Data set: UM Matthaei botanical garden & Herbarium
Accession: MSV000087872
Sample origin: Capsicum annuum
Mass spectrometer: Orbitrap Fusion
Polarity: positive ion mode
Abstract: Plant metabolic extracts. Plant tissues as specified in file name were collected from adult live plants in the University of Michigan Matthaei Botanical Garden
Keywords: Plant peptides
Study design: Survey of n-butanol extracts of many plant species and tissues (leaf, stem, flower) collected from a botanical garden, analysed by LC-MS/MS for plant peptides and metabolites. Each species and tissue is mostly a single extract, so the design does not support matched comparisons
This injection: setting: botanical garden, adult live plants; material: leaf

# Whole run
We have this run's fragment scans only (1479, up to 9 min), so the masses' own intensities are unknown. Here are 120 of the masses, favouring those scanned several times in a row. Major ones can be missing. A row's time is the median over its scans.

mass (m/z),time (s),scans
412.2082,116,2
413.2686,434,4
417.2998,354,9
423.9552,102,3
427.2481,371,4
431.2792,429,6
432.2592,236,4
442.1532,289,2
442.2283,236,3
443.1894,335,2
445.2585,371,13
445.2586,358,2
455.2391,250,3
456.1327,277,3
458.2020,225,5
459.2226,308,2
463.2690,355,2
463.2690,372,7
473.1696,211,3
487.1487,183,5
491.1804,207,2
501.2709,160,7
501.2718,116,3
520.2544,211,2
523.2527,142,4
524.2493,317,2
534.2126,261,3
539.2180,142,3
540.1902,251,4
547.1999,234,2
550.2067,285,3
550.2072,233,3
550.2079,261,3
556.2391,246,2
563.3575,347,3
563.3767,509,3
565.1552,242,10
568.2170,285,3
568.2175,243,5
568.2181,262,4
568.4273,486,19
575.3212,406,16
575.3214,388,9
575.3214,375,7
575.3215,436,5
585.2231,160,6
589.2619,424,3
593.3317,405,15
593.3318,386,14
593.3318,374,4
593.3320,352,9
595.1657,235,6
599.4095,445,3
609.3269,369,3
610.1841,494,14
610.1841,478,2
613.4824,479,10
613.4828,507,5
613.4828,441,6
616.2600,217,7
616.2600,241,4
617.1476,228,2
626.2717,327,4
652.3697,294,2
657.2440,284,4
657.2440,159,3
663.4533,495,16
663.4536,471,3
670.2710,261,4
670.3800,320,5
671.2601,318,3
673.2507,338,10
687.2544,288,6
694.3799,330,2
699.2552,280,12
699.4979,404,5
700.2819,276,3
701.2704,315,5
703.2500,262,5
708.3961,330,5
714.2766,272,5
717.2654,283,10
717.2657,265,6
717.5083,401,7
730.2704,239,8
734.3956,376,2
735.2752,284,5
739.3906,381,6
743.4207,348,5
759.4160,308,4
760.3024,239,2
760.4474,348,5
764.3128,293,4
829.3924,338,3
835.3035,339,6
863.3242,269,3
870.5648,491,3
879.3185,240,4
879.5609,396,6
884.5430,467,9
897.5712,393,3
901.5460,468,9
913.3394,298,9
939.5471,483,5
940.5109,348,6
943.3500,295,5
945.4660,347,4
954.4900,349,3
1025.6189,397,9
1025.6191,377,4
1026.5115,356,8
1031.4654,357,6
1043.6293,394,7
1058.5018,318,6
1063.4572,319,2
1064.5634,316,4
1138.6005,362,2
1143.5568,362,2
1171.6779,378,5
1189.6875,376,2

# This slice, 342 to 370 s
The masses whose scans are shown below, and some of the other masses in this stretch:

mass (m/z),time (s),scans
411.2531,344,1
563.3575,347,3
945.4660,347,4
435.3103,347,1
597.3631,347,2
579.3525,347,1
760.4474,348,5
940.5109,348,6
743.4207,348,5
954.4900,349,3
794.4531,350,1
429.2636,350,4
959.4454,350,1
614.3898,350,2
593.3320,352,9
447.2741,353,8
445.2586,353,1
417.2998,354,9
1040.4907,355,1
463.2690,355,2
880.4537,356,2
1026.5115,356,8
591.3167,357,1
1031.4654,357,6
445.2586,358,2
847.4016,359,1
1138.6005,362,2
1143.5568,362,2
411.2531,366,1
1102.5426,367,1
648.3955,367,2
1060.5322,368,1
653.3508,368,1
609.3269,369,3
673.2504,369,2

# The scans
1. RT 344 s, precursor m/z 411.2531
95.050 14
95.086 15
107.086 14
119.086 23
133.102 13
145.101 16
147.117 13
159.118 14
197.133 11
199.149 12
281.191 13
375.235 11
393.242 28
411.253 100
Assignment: The ion is C26H35O4+. Confidence 0.99.
Peak formulas, by exact mass:
  m/z 95.050 C6H7O+
  m/z 95.086 C7H11+
  m/z 107.086 C8H11+
  m/z 119.086 C9H11+
  m/z 133.102 C10H13+
  m/z 145.101 C11H13+
  m/z 147.117 C11H15+
  m/z 159.118 C12H15+
  m/z 197.133 C15H17+
  m/z 199.149 C15H19+
  m/z 281.191 C20H25O+
  m/z 393.242 C26H33O3+ (loss of H2O)
  m/z 411.253 C26H35O4+ precursor

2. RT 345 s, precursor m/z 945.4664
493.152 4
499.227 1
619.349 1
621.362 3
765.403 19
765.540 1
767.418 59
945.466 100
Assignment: Likely formula C44H74O20 ([M+Na]+, ion C44H74NaO20+). Confidence 0.84. Likely class: Prenol lipids.
Peak formulas, by exact mass:
  m/z 493.152 C18H30NaO14+
  m/z 621.362 C32H54NaO10+
  m/z 765.403 C38H62NaO14+
  m/z 767.418 C38H64NaO14+
  m/z 945.466 C44H74NaO20+ precursor

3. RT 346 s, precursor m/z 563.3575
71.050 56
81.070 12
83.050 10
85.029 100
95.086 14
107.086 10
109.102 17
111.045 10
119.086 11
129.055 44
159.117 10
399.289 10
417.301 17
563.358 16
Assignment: The ion is C32H51O8+. Confidence 0.97.
Peak formulas, by exact mass:
  m/z 71.050 C4H7O+
  m/z 81.070 C6H9+
  m/z 83.050 C5H7O+
  m/z 85.029 C4H5O2+
  m/z 95.086 C7H11+
  m/z 107.086 C8H11+
  m/z 109.102 C8H13+
  m/z 111.045 C6H7O2+
  m/z 119.086 C9H11+
  m/z 129.055 C6H9O3+
  m/z 159.117 C12H15+
  m/z 399.289 C26H39O3+
  m/z 417.301 C26H41O4+
  m/z 563.358 C32H51O8+ precursor

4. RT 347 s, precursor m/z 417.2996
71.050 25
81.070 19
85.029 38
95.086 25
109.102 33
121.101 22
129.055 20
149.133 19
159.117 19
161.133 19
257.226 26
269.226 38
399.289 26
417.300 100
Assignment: The ion is C26H41O4+. Confidence 0.99.
Peak formulas, by exact mass:
  m/z 71.050 C4H7O+
  m/z 81.070 C6H9+
  m/z 85.029 C4H5O2+
  m/z 95.086 C7H11+
  m/z 109.102 C8H13+
  m/z 121.101 C9H13+
  m/z 129.055 C6H9O3+
  m/z 149.133 C11H17+
  m/z 159.117 C12H15+
  m/z 161.133 C12H17+
  m/z 257.226 C19H29+
  m/z 269.226 C20H29+
  m/z 399.289 C26H39O3+ (loss of H2O)
  m/z 417.300 C26H41O4+ precursor

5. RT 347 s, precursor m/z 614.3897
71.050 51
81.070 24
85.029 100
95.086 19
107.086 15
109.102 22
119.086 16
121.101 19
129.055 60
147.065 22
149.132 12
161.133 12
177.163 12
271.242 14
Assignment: Likely formula C32H52O10 ([M+NH4]+, ion C32H56NO10+). Confidence 1.00.
Peak formulas, by exact mass:
  m/z 71.050 C4H7O+
  m/z 81.070 C6H9+
  m/z 85.029 C4H5O2+
  m/z 95.086 C7H11+
  m/z 107.086 C8H11+
  m/z 109.102 C8H13+
  m/z 119.086 C9H11+
  m/z 121.101 C9H13+
  m/z 129.055 C6H9O3+
  m/z 147.065 C6H11O4+
  m/z 149.132 C11H17+
  m/z 161.133 C12H17+
  m/z 177.163 C13H21+
  m/z 271.242 C20H31+

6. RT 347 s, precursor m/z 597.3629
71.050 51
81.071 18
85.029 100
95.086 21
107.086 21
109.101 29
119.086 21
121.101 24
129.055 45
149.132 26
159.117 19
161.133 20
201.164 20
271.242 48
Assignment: Comes out with scan 5, and together they fit one molecule, C32H52O10, as [M+NH4]+ there and [M+H]+ here. So this ion is probably C32H53O10+.
Peak formulas, by exact mass:
  m/z 71.050 C4H7O+
  m/z 81.071 C6H9+
  m/z 85.029 C4H5O2+
  m/z 95.086 C7H11+
  m/z 107.086 C8H11+
  m/z 109.101 C8H13+
  m/z 119.086 C9H11+
  m/z 121.101 C9H13+
  m/z 129.055 C6H9O3+
  m/z 149.132 C11H17+
  m/z 159.117 C12H15+
  m/z 161.133 C12H17+
  m/z 201.164 C15H21+
  m/z 271.242 C20H31+

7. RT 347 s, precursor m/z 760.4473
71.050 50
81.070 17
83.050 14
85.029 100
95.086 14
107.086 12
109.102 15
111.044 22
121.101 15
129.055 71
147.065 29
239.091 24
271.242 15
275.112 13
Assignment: Likely formula C38H62O14 ([M+NH4]+, ion C38H66NO14+). Confidence 1.00.
Peak formulas, by exact mass:
  m/z 71.050 C4H7O+
  m/z 81.070 C6H9+
  m/z 83.050 C5H7O+
  m/z 85.029 C4H5O2+
  m/z 95.086 C7H11+
  m/z 107.086 C8H11+
  m/z 109.102 C8H13+
  m/z 111.044 C6H7O2+
  m/z 121.101 C9H13+
  m/z 129.055 C6H9O3+
  m/z 147.065 C6H11O4+
  m/z 239.091 C12H15O5+
  m/z 271.242 C20H31+
  m/z 275.112 C12H19O7+

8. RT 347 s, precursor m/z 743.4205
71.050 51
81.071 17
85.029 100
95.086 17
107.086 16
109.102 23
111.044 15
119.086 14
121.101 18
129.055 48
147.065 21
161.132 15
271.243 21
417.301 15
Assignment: Comes out with scan 7, and together they fit one molecule, C38H62O14, as [M+NH4]+ there and [M+H]+ here. So this ion is probably C38H63O14+.
Peak formulas, by exact mass:
  m/z 71.050 C4H7O+
  m/z 81.071 C6H9+
  m/z 85.029 C4H5O2+
  m/z 95.086 C7H11+
  m/z 107.086 C8H11+
  m/z 109.102 C8H13+
  m/z 111.044 C6H7O2+
  m/z 119.086 C9H11+
  m/z 121.101 C9H13+
  m/z 129.055 C6H9O3+
  m/z 147.065 C6H11O4+
  m/z 161.132 C12H17+
  m/z 271.243 C20H31+
  m/z 417.301 C26H41O4+

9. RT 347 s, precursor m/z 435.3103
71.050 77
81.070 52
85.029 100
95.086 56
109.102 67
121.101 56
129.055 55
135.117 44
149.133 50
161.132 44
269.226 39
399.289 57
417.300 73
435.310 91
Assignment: The ion is C26H43O5+. Confidence 0.98.
Peak formulas, by exact mass:
  m/z 71.050 C4H7O+
  m/z 81.070 C6H9+
  m/z 85.029 C4H5O2+
  m/z 95.086 C7H11+
  m/z 109.102 C8H13+
  m/z 121.101 C9H13+
  m/z 129.055 C6H9O3+
  m/z 135.117 C10H15+
  m/z 149.133 C11H17+
  m/z 161.132 C12H17+
  m/z 269.226 C20H29+
  m/z 399.289 C26H39O3+ (loss of 2 H2O)
  m/z 417.300 C26H41O4+ (loss of H2O)
  m/z 435.310 C26H43O5+ precursor

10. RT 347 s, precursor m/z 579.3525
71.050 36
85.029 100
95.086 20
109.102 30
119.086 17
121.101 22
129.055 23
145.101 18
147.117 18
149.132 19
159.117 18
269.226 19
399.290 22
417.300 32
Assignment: Comes out with scan 5, and the two masses fit one molecule, C32H52O10, as [M+NH4]+ there and [M+H-H2O]+ here. So this ion is probably C32H51O9+.
Peak formulas, by exact mass:
  m/z 71.050 C4H7O+
  m/z 85.029 C4H5O2+
  m/z 95.086 C7H11+
  m/z 109.102 C8H13+
  m/z 119.086 C9H11+
  m/z 121.101 C9H13+
  m/z 129.055 C6H9O3+
  m/z 145.101 C11H13+
  m/z 147.117 C11H15+
  m/z 149.132 C11H17+
  m/z 159.117 C12H15+
  m/z 269.226 C20H29+
  m/z 399.290 C26H39O3+
  m/z 417.300 C26H41O4+

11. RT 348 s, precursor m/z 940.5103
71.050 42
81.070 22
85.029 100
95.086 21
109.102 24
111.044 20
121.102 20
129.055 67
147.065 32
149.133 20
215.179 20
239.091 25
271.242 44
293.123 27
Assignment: Elutes with scan 2, and the two masses fit one molecule, C44H74O20, as [M+Na]+ there and [M+NH4]+ here. Hexsose-deoxyHexose + Hexsose-deoxyHexose + C20H32, C=CC(C)(CCC=C(C)CCC=C(C)CCC=C(C)COC1OC(COC2OC(C)C(O)C(O)C2O)C(O)C(O)C1O)OC1OC(CO)C(OC2OC(C)C(O)C(O)C2O)C(O)C1O or a close isomer (C44H74O20, [M+NH4]+). Confidence 0.96.
Peak formulas, by exact mass:
  m/z 71.050 C4H7O+
  m/z 81.070 C6H9+
  m/z 85.029 C4H5O2+
  m/z 95.086 C7H11+
  m/z 109.102 C8H13+
  m/z 111.044 C6H7O2+
  m/z 121.102 C9H13+
  m/z 129.055 C6H9O3+
  m/z 147.065 C6H11O4+
  m/z 149.133 C11H17+
  m/z 215.179 C16H23+
  m/z 239.091 C12H15O5+
  m/z 271.242 C20H31+
  m/z 293.123 C12H21O8+

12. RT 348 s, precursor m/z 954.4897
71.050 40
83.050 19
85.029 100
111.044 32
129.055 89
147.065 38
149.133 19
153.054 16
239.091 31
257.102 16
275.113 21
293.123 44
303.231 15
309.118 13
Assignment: Likely formula C44H72O21 ([M+NH4]+, ion C44H76NO21+). Confidence 0.96.
Peak formulas, by exact mass:
  m/z 71.050 C4H7O+
  m/z 83.050 C5H7O+
  m/z 85.029 C4H5O2+
  m/z 111.044 C6H7O2+
  m/z 129.055 C6H9O3+
  m/z 147.065 C6H11O4+
  m/z 149.133 C11H17+
  m/z 153.054 C8H9O3+
  m/z 239.091 C12H15O5+
  m/z 257.102 C12H17O6+
  m/z 275.113 C12H19O7+
  m/z 293.123 C12H21O8+
  m/z 303.231 C20H31O2+
  m/z 309.118 C12H21O9+

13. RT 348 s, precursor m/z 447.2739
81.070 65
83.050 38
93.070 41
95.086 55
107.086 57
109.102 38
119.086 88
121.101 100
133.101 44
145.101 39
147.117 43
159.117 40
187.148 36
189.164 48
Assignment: The ion is C26H39O6+. Confidence 0.97.
Peak formulas, by exact mass:
  m/z 81.070 C6H9+
  m/z 83.050 C5H7O+
  m/z 93.070 C7H9+
  m/z 95.086 C7H11+
  m/z 107.086 C8H11+
  m/z 109.102 C8H13+
  m/z 119.086 C9H11+
  m/z 121.101 C9H13+
  m/z 133.101 C10H13+
  m/z 145.101 C11H13+
  m/z 147.117 C11H15+
  m/z 159.117 C12H15+
  m/z 187.148 C14H19+
  m/z 189.164 C14H21+

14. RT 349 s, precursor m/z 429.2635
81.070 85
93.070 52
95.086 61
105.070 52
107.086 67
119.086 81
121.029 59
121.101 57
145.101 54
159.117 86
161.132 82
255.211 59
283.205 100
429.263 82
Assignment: The ion is C26H37O5+. Confidence 0.99.
Peak formulas, by exact mass:
  m/z 81.070 C6H9+
  m/z 93.070 C7H9+
  m/z 95.086 C7H11+
  m/z 105.070 C8H9+
  m/z 107.086 C8H11+
  m/z 119.086 C9H11+
  m/z 121.029 C7H5O2+
  m/z 121.101 C9H13+
  m/z 145.101 C11H13+
  m/z 159.117 C12H15+
  m/z 161.132 C12H17+
  m/z 255.211 C19H27+
  m/z 283.205 C20H27O+
  m/z 429.263 C26H37O5+ precursor

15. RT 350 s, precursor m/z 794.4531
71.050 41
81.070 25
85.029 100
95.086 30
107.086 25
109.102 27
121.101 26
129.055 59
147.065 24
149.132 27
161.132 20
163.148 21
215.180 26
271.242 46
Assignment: Likely formula C38H64O16 ([M+NH4]+, ion C38H68NO16+). Confidence 0.99. Likely class: Prenol lipids.
Peak formulas, by exact mass:
  m/z 71.050 C4H7O+
  m/z 81.070 C6H9+
  m/z 85.029 C4H5O2+
  m/z 95.086 C7H11+
  m/z 107.086 C8H11+
  m/z 109.102 C8H13+
  m/z 121.101 C9H13+
  m/z 129.055 C6H9O3+
  m/z 147.065 C6H11O4+
  m/z 149.132 C11H17+
  m/z 161.132 C12H17+
  m/z 163.148 C12H19+
  m/z 215.180 C16H23+
  m/z 271.242 C20H31+

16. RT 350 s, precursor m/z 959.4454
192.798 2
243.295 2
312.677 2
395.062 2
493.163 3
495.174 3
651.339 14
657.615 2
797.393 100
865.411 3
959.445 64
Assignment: Appears at about the same time as scan 12, and the two masses fit one molecule, C44H72O21, as [M+NH4]+ there and [M+Na]+ here. So this ion is probably C44H72NaO21+.
Peak formulas, by exact mass:
  m/z 651.339 C34H51O12+
  m/z 797.393 C38H62NaO16+
  m/z 959.445 C44H72NaO21+ precursor

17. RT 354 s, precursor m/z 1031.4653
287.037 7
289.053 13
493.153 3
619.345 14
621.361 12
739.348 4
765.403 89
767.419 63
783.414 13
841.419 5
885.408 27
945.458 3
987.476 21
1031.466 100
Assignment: [M+Na]+ of C47H76O23; probably Nicotianoside IV, C=CC(C)(CCC=C(C)CCC=C(C)CCC=C(C)COC1OC(CO)C(OC2OC(C)C(O)C(O)C2O)C(O)C1O)OC1OC(COC(=O)CC(=O)O)C(OC2OC(C)C(O)C(O)C2O)C(O)C1O or a near isomer. Confidence 0.80.
Peak formulas, by exact mass:
  m/z 287.037 C9H12NaO9+
  m/z 289.053 C9H14NaO9+
  m/z 619.345 C32H52NaO10+
  m/z 621.361 C32H54NaO10+
  m/z 765.403 C38H62NaO14+
  m/z 767.419 C38H64NaO14+
  m/z 783.414 C38H64NaO15+
  m/z 841.419 C40H66NaO17+
  m/z 885.408 C41H66NaO19+
  m/z 987.476 C46H76NaO21+ (loss of CO2)
  m/z 1031.466 C47H76NaO23+ precursor

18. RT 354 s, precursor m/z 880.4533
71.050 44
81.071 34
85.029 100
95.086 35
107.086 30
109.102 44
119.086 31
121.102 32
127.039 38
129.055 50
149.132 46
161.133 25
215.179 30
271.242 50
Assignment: [M+NH4]+ of C41H66O19; probably MalonylHexsose + Hexsose-deoxyHexose + C20H32, C=CC(C)(CCC=C(C)CCC=C(C)CCC=C(C)COC1OC(COC(=O)CC(=O)O)C(O)C(O)C1O)OC1OC(CO)C(OC2OC(C)C(O)C(O)C2O)C(O)C1O or a near isomer. Confidence 0.71.
Peak formulas, by exact mass:
  m/z 71.050 C4H7O+
  m/z 81.071 C6H9+
  m/z 85.029 C4H5O2+
  m/z 95.086 C7H11+
  m/z 107.086 C8H11+
  m/z 109.102 C8H13+
  m/z 119.086 C9H11+
  m/z 121.102 C9H13+
  m/z 127.039 C6H7O3+
  m/z 129.055 C6H9O3+
  m/z 149.132 C11H17+
  m/z 161.133 C12H17+
  m/z 215.179 C16H23+
  m/z 271.242 C20H31+

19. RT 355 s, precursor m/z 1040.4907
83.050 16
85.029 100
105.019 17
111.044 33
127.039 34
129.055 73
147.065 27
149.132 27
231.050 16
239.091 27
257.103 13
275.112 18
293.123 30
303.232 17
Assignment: Likely formula C47H74O24 ([M+NH4]+, ion C47H78NO24+). Confidence 0.84.
Peak formulas, by exact mass:
  m/z 83.050 C5H7O+
  m/z 85.029 C4H5O2+
  m/z 105.019 C3H5O4+
  m/z 111.044 C6H7O2+
  m/z 127.039 C6H7O3+
  m/z 129.055 C6H9O3+
  m/z 147.065 C6H11O4+
  m/z 149.132 C11H17+
  m/z 231.050 C9H11O7+
  m/z 239.091 C12H15O5+
  m/z 257.103 C12H17O6+
  m/z 275.112 C12H19O7+
  m/z 293.123 C12H21O8+
  m/z 303.232 C20H31O2+

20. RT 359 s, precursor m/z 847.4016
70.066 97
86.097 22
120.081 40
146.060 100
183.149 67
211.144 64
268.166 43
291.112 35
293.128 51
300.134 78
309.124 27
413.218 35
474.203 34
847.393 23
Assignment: Best ion formula, uncertain: C47H55N6O9+. Confidence 0.72.
Peak formulas, by exact mass:
  m/z 70.066 C4H8N+
  m/z 86.097 C5H12N+
  m/z 120.081 C8H10N+
  m/z 146.060 C9H8NO+
  m/z 183.149 C10H19N2O+
  m/z 211.144 C11H19N2O2+
  m/z 268.166 C13H22N3O3+
  m/z 291.112 C18H15N2O2+
  m/z 293.128 C18H17N2O2+
  m/z 300.134 C16H18N3O3+
  m/z 309.124 C18H17N2O3+
  m/z 474.203 C27H28N3O5+
  m/z 847.393 C47H55N6O9+ precursor

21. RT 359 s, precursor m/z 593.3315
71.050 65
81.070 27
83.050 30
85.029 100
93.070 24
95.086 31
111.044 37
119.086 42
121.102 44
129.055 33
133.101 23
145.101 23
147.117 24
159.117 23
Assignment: Best ion formula, uncertain: C32H49O10+. Confidence 0.89.
Peak formulas, by exact mass:
  m/z 71.050 C4H7O+
  m/z 81.070 C6H9+
  m/z 83.050 C5H7O+
  m/z 85.029 C4H5O2+
  m/z 93.070 C7H9+
  m/z 95.086 C7H11+
  m/z 111.044 C6H7O2+
  m/z 119.086 C9H11+
  m/z 121.102 C9H13+
  m/z 129.055 C6H9O3+
  m/z 133.101 C10H13+
  m/z 145.101 C11H13+
  m/z 147.117 C11H15+
  m/z 159.117 C12H15+

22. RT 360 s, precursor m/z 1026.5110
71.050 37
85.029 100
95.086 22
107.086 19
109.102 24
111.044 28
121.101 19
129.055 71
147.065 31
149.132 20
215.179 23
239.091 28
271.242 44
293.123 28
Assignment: Appears at about the same time as scan 17, and the two masses fit one molecule, C47H76O23, as [M+Na]+ there and [M+NH4]+ here. Without that clue: Tentatively C=CC(C)(CCC=C(C)CCC=C(C)CCC=C(C)COC1OC(COC(=O)CC(=O)O)C(OC2OC(C)C(O)C(O)C2O)C(O)C1O)OC1OC(CO)C(OC2OC(C)C(O)C(O)C2O)C(O)C1O or a related isomer (C47H76O23, [M+NH4]+). Confidence 0.52.
Peak formulas, by exact mass:
  m/z 71.050 C4H7O+
  m/z 85.029 C4H5O2+
  m/z 95.086 C7H11+
  m/z 107.086 C8H11+
  m/z 109.102 C8H13+
  m/z 111.044 C6H7O2+
  m/z 121.101 C9H13+
  m/z 129.055 C6H9O3+
  m/z 147.065 C6H11O4+
  m/z 149.132 C11H17+
  m/z 215.179 C16H23+
  m/z 239.091 C12H15O5+
  m/z 271.242 C20H31+
  m/z 293.123 C12H21O8+
Structure candidates for C47H76O23 [M+NH4]+, most likely first:
  C=CC(C)(CCC=C(C)CCC=C(C)CCC=C(C)COC1OC(COC(=O)CC(=O)O)C(OC2OC(C)C(O)C(O)C2O)C(O)C1O)OC1OC(CO)C(OC2OC(C)C(O)C(O)C2O)C(O)C1O: 0.40
  Nicotianoside IV, C=CC(C)(CCC=C(C)CCC=C(C)CCC=C(C)COC1OC(CO)C(OC2OC(C)C(O)C(O)C2O)C(O)C1O)OC1OC(COC(=O)CC(=O)O)C(OC2OC(C)C(O)C(O)C2O)C(O)C1O: 0.14
  none of these: 0.46

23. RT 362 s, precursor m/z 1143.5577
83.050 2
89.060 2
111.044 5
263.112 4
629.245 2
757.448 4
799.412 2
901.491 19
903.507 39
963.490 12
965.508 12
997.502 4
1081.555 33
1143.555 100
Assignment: Best ion formula, uncertain: C54H88NaO24+. Confidence 0.59.
Peak formulas, by exact mass:
  m/z 83.050 C5H7O+
  m/z 89.060 C4H9O2+
  m/z 111.044 C6H7O2+
  m/z 263.112 C11H19O7+
  m/z 629.245 C29H41O15+
  m/z 799.412 C40H63O16+
  m/z 901.491 C47H74NaO15+
  m/z 903.507 C47H76NaO15+
  m/z 963.490 C48H76NaO18+
  m/z 965.508 C48H78NaO18+
  m/z 997.502 C50H77O20+
  m/z 1081.555 C53H86NaO21+ (loss of CH2O3)
  m/z 1143.555 C54H88NaO24+ precursor

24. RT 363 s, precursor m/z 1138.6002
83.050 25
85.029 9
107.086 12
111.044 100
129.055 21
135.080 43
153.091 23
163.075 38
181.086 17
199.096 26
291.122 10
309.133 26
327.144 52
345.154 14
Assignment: Likely formula C54H88O24 ([M+NH4]+, ion C54H92NO24+). Confidence 0.78.
Peak formulas, by exact mass:
  m/z 83.050 C5H7O+
  m/z 85.029 C4H5O2+
  m/z 107.086 C8H11+
  m/z 111.044 C6H7O2+
  m/z 129.055 C6H9O3+
  m/z 135.080 C9H11O+
  m/z 153.091 C9H13O2+
  m/z 163.075 C10H11O2+
  m/z 181.086 C10H13O3+
  m/z 199.096 C10H15O4+
  m/z 291.122 C16H19O5+
  m/z 309.133 C16H21O6+
  m/z 327.144 C16H23O7+
  m/z 345.154 C16H25O8+

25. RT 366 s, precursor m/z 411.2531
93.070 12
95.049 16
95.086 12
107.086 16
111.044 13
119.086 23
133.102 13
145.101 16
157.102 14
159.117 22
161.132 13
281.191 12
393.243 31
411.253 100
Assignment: The ion is C26H35O4+. Confidence 0.99.
Peak formulas, by exact mass:
  m/z 93.070 C7H9+
  m/z 95.049 C6H7O+
  m/z 95.086 C7H11+
  m/z 107.086 C8H11+
  m/z 111.044 C6H7O2+
  m/z 119.086 C9H11+
  m/z 133.102 C10H13+
  m/z 145.101 C11H13+
  m/z 157.102 C12H13+
  m/z 159.117 C12H15+
  m/z 161.132 C12H17+
  m/z 281.191 C20H25O+
  m/z 393.243 C26H33O3+ (loss of H2O)
  m/z 411.253 C26H35O4+ precursor

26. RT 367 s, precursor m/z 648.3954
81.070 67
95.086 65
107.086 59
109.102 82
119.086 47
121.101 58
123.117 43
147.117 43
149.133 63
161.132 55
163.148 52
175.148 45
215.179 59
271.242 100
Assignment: Tentatively Lyciumoside I, C=CC(C)(CCC=C(C)CCC=C(C)CCC=C(C)COC1OC(CO)C(O)C(O)C1O)OC1OC(CO)C(O)C(O)C1O or a related isomer (C32H54O12, [M+NH4]+). Confidence 0.54. Likely class: Prenol lipids.
Peak formulas, by exact mass:
  m/z 81.070 C6H9+
  m/z 95.086 C7H11+
  m/z 107.086 C8H11+
  m/z 109.102 C8H13+
  m/z 119.086 C9H11+
  m/z 121.101 C9H13+
  m/z 123.117 C9H15+
  m/z 147.117 C11H15+
  m/z 149.133 C11H17+
  m/z 161.132 C12H17+
  m/z 163.148 C12H19+
  m/z 175.148 C13H19+
  m/z 215.179 C16H23+
  m/z 271.242 C20H31+

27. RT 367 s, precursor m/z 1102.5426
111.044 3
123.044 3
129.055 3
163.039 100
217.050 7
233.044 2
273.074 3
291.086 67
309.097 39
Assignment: Best ion formula, uncertain: C51H85NNaO23+. Another ion of the same compound would help confirm this. Confidence 0.86.
Peak formulas, by exact mass:
  m/z 163.039 C9H7O3+
  m/z 217.050 C12H9O4+
  m/z 291.086 C15H15O6+
  m/z 309.097 C15H17O7+

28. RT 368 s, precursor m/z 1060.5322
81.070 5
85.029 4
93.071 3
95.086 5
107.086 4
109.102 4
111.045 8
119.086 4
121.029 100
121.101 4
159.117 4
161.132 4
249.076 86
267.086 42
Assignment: Best ion formula, uncertain: C51H82NO22+. Confidence 0.65.
Peak formulas, by exact mass:
  m/z 81.070 C6H9+
  m/z 95.086 C7H11+
  m/z 107.086 C8H11+
  m/z 109.102 C8H13+
  m/z 111.045 C6H7O2+
  m/z 119.086 C9H11+
  m/z 121.029 C7H5O2+
  m/z 161.132 C12H17+
  m/z 249.076 C13H13O5+
  m/z 267.086 C13H15O6+

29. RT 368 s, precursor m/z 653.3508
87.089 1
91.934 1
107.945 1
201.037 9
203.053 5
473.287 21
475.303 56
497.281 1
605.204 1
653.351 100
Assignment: Comes out with scan 26, and the two masses fit one molecule, C32H54O12, as [M+NH4]+ there and [M+Na]+ here. Tentatively Lyciumoside I, C=CC(C)(CCC=C(C)CCC=C(C)CCC=C(C)COC1OC(CO)C(O)C(O)C1O)OC1OC(CO)C(O)C(O)C1O or a related isomer (C32H54O12, [M+Na]+). Confidence 0.60.
Peak formulas, by exact mass:
  m/z 201.037 C6H10NaO6+
  m/z 203.053 C6H12NaO6+
  m/z 473.287 C26H42NaO6+
  m/z 475.303 C26H44NaO6+
  m/z 653.351 C32H54NaO12+ precursor
Structure candidates for C32H54O12 [M+Na]+, most likely first:
  Lyciumoside I, C=CC(C)(CCC=C(C)CCC=C(C)CCC=C(C)COC1OC(CO)C(O)C(O)C1O)OC1OC(CO)C(O)C(O)C1O: 0.06
  CC(=CCCC(C)=CCOC1OC(CO)C(O)C(O)C1O)CCC=C(C)CCC=C(C)COC1OC(CO)C(O)C(O)C1O: 0.04
  none of these: 0.90

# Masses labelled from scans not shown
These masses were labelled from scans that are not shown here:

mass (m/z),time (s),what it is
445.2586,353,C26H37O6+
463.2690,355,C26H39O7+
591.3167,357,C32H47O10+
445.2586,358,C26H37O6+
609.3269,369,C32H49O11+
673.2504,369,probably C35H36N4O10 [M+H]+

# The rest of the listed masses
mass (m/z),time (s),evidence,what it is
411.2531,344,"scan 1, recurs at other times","C26H35O4+ (perhaps background, or a peak's tail)"
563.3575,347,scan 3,C32H51O8+
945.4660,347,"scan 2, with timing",probably [M+Na]+ of the molecule that gives 940.5109 (C44H74O20)
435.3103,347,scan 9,C26H43O5+
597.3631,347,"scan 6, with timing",probably [M+H]+ of the molecule that gives 614.3898 (C32H52O10)
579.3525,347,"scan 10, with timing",probably [M+H-H2O]+ of the molecule that gives 614.3898 (C32H52O10)
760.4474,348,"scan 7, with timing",probably [M+NH4]+ of the molecule that gives 743.4207 (C38H62O14)
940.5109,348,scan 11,"Hexsose-deoxyHexose + Hexsose-deoxyHexose + C20H32 or an isomer, C44H74O20 [M+NH4]+"
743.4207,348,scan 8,probably C38H62O14 [M+H]+
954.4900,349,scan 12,probably C44H72O21 [M+NH4]+
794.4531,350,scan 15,probably C38H64O16 [M+NH4]+
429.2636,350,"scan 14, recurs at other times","C26H37O5+ (perhaps background, or a peak's tail)"
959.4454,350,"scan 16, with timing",probably [M+Na]+ of the molecule that gives 954.4900 (C44H72O21)
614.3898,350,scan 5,probably C32H52O10 [M+NH4]+
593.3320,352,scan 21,tentatively C32H49O10+
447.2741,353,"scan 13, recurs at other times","C26H39O6+ (perhaps background, or a peak's tail)"
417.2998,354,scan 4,C26H41O4+
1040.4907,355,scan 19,probably C47H74O24 [M+NH4]+
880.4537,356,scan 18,"likely MalonylHexsose + Hexsose-deoxyHexose + C20H32 or an isomer, C41H66O19 [M+NH4]+"
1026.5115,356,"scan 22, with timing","tentatively C=CC(C)(CCC=C(C)CCC=C(C)CCC=C(C)COC1OC(COC(=O)CC(=O)O)C(OC2OC(C)C(O)C(O)C2O)C(O)C1O)OC1OC(CO)C(OC2OC(C)C(O)C(O)C2O)C(O)C1O or an isomer, C47H76O23 [M+NH4]+, though it may just be [M+NH4]+ of the molecule that gives 1031.4654 (likely Nicotianoside IV or an isomer)"
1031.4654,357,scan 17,"likely Nicotianoside IV or an isomer, C47H76O23 [M+Na]+"
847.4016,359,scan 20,tentatively C47H55N6O9+
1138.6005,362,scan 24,probably C54H88O24 [M+NH4]+
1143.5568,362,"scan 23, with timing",probably [M+Na]+ of the molecule that gives 1138.6005 (C54H88O24)
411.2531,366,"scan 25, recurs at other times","C26H35O4+ (perhaps background, or a peak's tail)"
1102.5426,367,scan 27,tentatively C51H85NNaO23+
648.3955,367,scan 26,"tentatively Lyciumoside I or an isomer, C32H54O12 [M+NH4]+"
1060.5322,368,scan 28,tentatively C51H82NO22+
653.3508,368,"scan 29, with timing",probably [M+Na]+ of the molecule that gives 648.3955 (tentatively Lyciumoside I or an isomer)

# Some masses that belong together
- At 348 s, 2 masses probably come from one molecule, Hexsose-deoxyHexose + Hexsose-deoxyHexose + C20H32 or an isomer (C44H74O20): 940.5109 [M+NH4]+ and 945.4660 [M+Na]+.
- At 348 s, 2 masses probably come from one molecule, C38H62O14: 743.4207 [M+H]+ and 760.4474 [M+NH4]+.
- At 349 s, 2 masses probably come from one molecule, C44H72O21: 954.4900 [M+NH4]+ and 959.4454 [M+Na]+.
- At 350 s, 3 masses probably come from one molecule, C32H52O10: 614.3898 [M+NH4]+, 597.3631 [M+H]+ and 579.3525 [M+H-H2O]+.
- At 362 s, 2 masses probably come from one molecule, C54H88O24: 1138.6005 [M+NH4]+ and 1143.5568 [M+Na]+.
- At 367 s, 2 masses probably come from one molecule, tentatively Lyciumoside I or an isomer (C32H54O12): 648.3955 [M+NH4]+ and 653.3508 [M+Na]+.